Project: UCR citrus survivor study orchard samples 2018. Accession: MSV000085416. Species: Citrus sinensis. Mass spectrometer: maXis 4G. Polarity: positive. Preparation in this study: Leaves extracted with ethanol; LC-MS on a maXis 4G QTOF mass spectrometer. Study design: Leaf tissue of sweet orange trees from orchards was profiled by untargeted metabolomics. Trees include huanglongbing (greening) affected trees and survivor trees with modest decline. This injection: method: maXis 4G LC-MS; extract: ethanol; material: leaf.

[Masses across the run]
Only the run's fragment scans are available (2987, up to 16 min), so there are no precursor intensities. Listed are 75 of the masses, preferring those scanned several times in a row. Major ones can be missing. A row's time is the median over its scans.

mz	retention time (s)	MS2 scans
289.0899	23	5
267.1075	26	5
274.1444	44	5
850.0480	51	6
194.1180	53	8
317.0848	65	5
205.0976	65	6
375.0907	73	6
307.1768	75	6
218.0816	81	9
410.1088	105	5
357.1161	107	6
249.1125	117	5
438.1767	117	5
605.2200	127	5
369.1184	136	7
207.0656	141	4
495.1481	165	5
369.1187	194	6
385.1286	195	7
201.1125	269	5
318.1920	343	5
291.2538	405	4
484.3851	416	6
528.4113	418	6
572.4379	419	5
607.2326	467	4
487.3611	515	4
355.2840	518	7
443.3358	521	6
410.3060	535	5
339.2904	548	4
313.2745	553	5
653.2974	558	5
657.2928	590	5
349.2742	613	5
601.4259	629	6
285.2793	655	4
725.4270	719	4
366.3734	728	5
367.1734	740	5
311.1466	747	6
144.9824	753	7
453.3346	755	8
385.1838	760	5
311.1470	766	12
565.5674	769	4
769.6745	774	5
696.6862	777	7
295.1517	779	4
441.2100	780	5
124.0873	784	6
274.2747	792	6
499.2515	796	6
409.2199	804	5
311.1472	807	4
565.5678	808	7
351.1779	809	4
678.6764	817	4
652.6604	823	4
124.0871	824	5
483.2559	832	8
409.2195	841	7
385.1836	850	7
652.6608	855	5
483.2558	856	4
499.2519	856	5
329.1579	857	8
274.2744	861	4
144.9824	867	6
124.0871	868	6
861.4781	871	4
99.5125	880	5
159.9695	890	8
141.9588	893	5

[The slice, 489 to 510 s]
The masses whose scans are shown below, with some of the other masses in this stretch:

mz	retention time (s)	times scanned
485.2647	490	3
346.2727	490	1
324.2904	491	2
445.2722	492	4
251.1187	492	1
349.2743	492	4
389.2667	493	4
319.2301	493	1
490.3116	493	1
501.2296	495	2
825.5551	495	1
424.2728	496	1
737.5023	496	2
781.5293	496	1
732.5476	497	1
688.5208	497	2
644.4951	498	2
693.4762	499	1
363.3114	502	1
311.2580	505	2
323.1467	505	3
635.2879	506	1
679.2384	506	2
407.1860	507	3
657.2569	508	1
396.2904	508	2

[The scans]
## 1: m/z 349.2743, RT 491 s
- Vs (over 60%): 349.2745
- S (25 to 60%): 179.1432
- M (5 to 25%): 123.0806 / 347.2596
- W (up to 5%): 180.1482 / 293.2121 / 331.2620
Likely formula C22H36O3 ([M+H]+, ion C22H37O3+).
Ranked candidates for C22H36O3 [M+H]+: 12,15-Epoxy-13,14-dimethyleicosa-10,12,14-trienoic acid, CCCCCc1oc(C=CCCCCCCCCC(=O)O)c(C)c1C, p=50%; 10-(4-octylfuran-3-yl)dec-8-enoic acid, CCCCCCCCc1cocc1CC=CCCCCCCC(=O)O, p=4%; something else, p=46%
Annotated peaks: 123.0806 C8H11O+; 179.1432 C12H19O+ (C10H18O2 lost); 293.2121 C18H29O3+ (C4H8 lost); 349.2745 precursor

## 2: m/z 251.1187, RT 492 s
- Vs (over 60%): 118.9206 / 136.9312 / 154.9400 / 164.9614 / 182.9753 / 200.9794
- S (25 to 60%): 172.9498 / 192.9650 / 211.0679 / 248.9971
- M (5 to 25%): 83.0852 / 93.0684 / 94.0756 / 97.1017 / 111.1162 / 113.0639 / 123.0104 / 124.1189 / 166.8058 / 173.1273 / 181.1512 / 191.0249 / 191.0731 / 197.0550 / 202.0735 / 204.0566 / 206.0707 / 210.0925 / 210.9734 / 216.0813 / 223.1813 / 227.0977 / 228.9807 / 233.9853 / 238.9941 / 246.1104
Precursor loses H2O + NH3 to 216.0813. Small ions: 97.1017 C7H13+, 83.0852 C6H11+. No formula scored well. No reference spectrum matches.

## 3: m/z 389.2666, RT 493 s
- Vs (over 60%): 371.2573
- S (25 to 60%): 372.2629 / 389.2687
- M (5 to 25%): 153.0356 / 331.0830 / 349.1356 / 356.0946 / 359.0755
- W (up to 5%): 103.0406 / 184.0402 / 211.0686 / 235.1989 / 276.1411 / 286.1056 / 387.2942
Tentative composition C22H38NaO4+. A better scan would help confirm this.

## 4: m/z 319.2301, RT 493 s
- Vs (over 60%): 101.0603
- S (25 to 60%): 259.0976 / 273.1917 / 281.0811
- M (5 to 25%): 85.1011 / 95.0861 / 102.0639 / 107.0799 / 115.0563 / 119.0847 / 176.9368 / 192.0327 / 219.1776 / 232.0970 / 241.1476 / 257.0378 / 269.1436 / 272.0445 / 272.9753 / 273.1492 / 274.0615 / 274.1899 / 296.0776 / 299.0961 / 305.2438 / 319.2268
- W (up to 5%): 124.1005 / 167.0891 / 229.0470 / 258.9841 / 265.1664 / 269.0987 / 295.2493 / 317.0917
Small ions: 101.0603 C5H9O2+, 95.0861 C7H11+, 85.1011 C6H13+. No formula scored well. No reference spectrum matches.

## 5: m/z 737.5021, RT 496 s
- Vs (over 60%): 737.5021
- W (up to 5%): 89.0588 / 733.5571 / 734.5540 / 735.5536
Tentative composition C36H74NaO13+. Another ion of the same compound would help confirm this.

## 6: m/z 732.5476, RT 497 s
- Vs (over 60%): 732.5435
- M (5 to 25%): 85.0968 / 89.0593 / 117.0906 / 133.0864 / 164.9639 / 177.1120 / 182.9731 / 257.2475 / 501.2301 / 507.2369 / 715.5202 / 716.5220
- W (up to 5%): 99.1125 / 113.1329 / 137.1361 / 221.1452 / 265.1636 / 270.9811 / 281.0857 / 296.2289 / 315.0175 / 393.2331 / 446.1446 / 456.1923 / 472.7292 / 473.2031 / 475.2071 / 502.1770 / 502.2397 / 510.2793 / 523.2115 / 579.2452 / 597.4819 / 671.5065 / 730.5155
Likely formula C36H74O13 ([M+NH4]+, ion C36H78NO13+).

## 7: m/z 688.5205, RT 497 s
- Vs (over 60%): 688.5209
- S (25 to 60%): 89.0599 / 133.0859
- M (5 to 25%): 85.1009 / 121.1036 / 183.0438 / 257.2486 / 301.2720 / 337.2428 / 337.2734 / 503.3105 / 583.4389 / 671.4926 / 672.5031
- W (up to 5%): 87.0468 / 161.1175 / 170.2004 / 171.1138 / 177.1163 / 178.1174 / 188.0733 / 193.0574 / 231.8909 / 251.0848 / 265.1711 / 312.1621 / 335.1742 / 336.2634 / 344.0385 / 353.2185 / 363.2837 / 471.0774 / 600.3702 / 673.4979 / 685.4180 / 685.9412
Tentative composition C34H74NO12+.
Ranked candidates for C34H70O12 [M+NH4]+: CCCCCCCCCCCCOCCOCCOCCOCCOCCOCCOCCOCCOCCOCCOCCO, p=14%; something else, p=86%
Annotated peaks: 85.1009 C6H13+; 89.0599 C4H9O2+; 133.0859 C6H13O3+; 161.1175 C8H17O3+; 183.0438 C12H7O2+; 257.2486 C16H33O2+; 337.2734 C21H37O3+; 353.2185 C16H33O8+; 671.4926 C34H71O12+ (NH3 lost); 688.5209 precursor

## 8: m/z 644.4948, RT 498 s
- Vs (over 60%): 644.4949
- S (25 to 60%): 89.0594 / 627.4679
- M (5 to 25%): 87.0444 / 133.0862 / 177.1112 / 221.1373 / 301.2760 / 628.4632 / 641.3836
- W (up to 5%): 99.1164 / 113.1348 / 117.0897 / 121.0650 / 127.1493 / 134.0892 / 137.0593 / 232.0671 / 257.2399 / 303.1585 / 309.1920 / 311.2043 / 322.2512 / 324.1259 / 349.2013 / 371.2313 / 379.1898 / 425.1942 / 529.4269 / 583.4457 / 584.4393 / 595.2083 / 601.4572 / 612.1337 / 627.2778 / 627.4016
Tentative composition C32H70NO11+.
Annotated peaks: 87.0444 C4H7O2+; 89.0594 C4H9O2+; 99.1164 C7H15+; 121.0650 C8H9O+; 133.0862 C6H13O3+; 137.0593 C8H9O2+; 232.0671 C5H14NO9+; 301.2760 C21H35N+•; 303.1585 C18H23O4+; 309.1920 C14H29O7+; 349.2013 C20H29O5+; 584.4393 C29H62NO10+ (C3H8O lost); 627.4679 C32H67O11+ (NH3 lost); 628.4632 C31H66NO11+ (CH4 lost); 644.4949 precursor

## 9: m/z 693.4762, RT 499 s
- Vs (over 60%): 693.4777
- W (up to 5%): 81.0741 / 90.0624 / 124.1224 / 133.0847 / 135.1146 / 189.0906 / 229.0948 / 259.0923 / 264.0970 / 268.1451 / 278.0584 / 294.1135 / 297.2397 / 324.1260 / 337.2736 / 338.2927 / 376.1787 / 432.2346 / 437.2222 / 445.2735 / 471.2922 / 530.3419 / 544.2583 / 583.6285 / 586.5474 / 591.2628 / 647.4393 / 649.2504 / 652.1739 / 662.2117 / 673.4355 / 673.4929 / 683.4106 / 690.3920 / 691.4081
Tentative composition C34H70NaO12+. Another ion of the same compound would help confirm this.

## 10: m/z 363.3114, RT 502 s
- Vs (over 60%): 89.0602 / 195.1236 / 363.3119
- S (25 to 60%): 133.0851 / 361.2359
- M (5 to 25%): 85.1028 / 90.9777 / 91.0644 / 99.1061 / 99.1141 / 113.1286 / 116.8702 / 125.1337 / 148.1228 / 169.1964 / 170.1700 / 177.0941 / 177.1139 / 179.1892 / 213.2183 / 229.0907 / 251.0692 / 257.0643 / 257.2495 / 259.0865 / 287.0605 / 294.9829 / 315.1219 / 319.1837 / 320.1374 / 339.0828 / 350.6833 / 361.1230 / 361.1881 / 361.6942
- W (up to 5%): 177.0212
Tentatively 3,6,9,12-Tetraoxatetracosan-1-ol, CCCCCCCCCCCCOCCOCCOCCOCCO or a related isomer (C20H42O5, [M+H]+).
Ranked candidates for C20H42O5 [M+H]+: 3,6,9,12-Tetraoxatetracosan-1-ol, CCCCCCCCCCCCOCCOCCOCCOCCO, p=43%; 2-[2-[2-[2-(4-methylundecoxy)ethoxy]ethoxy]ethoxy]ethanol, CCCCCCCC(C)CCCOCCOCCOCCOCCO, p=4%; 2-[2-[2-[2-(3-methylundecoxy)ethoxy]ethoxy]ethoxy]ethanol, CCCCCCCCC(C)CCOCCOCCOCCOCCO, p=4%; 2-[2-[2-[2-(8-methylundecoxy)ethoxy]ethoxy]ethoxy]ethanol, CCCC(C)CCCCCCCOCCOCCOCCOCCO, p=4%; something else, p=45%
Annotated peaks: 195.1236 C8H19O5+ (C12H24 lost); 363.3119 precursor

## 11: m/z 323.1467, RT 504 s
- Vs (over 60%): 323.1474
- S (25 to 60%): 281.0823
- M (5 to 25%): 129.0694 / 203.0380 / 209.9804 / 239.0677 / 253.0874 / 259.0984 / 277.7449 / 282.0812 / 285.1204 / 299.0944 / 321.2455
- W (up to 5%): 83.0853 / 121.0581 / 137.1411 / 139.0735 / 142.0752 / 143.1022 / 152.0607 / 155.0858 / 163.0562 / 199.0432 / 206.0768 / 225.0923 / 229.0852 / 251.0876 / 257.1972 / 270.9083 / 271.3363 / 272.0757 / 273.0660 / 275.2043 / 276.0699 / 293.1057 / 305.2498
Small ions: 155.0858 C12H11+, 83.0853 C6H11+. No formula scored well. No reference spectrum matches.

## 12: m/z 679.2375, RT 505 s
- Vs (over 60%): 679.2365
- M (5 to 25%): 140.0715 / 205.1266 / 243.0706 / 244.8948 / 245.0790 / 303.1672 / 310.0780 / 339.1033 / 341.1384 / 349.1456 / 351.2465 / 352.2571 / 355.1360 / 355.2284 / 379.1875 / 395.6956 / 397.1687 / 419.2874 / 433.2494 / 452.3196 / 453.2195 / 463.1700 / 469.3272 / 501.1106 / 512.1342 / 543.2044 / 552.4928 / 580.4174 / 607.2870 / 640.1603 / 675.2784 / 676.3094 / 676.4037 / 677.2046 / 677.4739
Tentative composition C35H36N4NaO9+. Another ion of the same compound would help confirm this.

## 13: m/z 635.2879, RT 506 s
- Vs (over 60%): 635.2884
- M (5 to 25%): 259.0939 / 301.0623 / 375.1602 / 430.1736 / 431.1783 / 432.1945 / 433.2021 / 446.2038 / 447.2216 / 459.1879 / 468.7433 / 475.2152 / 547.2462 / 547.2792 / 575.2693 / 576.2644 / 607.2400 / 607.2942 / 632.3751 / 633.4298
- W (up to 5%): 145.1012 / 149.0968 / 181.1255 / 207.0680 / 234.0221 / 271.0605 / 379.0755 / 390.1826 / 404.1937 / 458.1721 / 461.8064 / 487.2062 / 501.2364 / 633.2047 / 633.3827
Tentative composition C37H39N4O6+. Another ion of the same compound would help confirm this.

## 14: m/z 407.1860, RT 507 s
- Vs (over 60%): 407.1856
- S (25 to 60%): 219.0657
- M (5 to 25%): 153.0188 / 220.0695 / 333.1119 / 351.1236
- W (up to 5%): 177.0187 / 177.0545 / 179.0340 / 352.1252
Likely formula C25H26O5 ([M+H]+, ion C25H27O5+).
Ranked candidates for C25H26O5 [M+H]+: CC(C)=CCc1cccc(C2CC(=O)c3c(O)cc4c(c3O2)C=CC(C)(C)O4)c1O, p=8%; CC(C)=CCc1cc(C2CC(=O)c3c(O)cc4c(c3O2)C=CC(C)(C)O4)ccc1O, p=5%; something else, p=87%
Annotated peaks: 153.0188 C7H5O4+; 177.0187 C9H5O4+; 177.0545 C10H9O3+; 179.0340 C9H7O4+; 219.0657 C12H11O4+ (C13H16O lost); 333.1119 C21H17O4+ (C4H10O lost); 351.1236 C21H19O5+ (C4H8 lost); 407.1856 precursor

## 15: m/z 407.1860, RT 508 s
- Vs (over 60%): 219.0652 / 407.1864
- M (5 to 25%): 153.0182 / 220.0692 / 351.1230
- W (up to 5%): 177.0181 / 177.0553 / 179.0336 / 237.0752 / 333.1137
Likely formula C25H26O5 ([M+H]+, ion C25H27O5+).
Ranked candidates for C25H26O5 [M+H]+: CC(C)=CCc1cccc(C2CC(=O)c3c(O)cc4c(c3O2)C=CC(C)(C)O4)c1O, p=8%; CC(C)=CCc1cc(C2CC(=O)c3c(O)cc4c(c3O2)C=CC(C)(C)O4)ccc1O, p=5%; something else, p=87%
Annotated peaks: 153.0182 C7H5O4+; 177.0181 C9H5O4+; 177.0553 C10H9O3+; 179.0336 C9H7O4+; 219.0652 C12H11O4+ (C13H16O lost); 237.0752 C12H13O5+ (C13H14 lost); 351.1230 C21H19O5+ (C4H8 lost); 407.1864 precursor

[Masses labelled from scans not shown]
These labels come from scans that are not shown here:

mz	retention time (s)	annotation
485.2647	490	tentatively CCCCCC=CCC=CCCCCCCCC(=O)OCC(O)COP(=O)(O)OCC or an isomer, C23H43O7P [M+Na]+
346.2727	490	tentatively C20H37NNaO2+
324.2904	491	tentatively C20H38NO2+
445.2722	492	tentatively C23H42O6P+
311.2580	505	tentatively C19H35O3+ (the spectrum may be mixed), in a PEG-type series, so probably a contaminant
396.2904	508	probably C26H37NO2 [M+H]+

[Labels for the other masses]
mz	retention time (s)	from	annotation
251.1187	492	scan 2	unassigned
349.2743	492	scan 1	probably C22H36O3 [M+H]+
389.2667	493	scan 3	tentatively C22H38NaO4+
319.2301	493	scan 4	unassigned
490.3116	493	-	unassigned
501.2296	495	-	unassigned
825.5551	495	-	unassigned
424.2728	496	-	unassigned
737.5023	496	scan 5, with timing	probably [M+Na]+ of the molecule that gives 732.5476 (C36H74O13)
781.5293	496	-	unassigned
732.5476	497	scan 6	probably C36H74O13 [M+NH4]+
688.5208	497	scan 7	tentatively C34H74NO12+
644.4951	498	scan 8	tentatively C32H70NO11+
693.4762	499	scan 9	tentatively C34H70NaO12+
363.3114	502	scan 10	tentatively 3,6,9,12-Tetraoxatetracosan-1-ol or an isomer, C20H42O5 [M+H]+, usually a lab contaminant
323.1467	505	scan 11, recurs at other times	unassigned (perhaps background, or a peak's tail)
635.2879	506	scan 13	tentatively C37H39N4O6+
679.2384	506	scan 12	tentatively C35H36N4NaO9+
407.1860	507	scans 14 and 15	probably C25H26O5 [M+H]+
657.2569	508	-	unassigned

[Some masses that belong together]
- At 497 s, 2 masses probably come from one molecule, C36H74O13: 732.5476 [M+NH4]+ and 737.5023 [M+Na]+.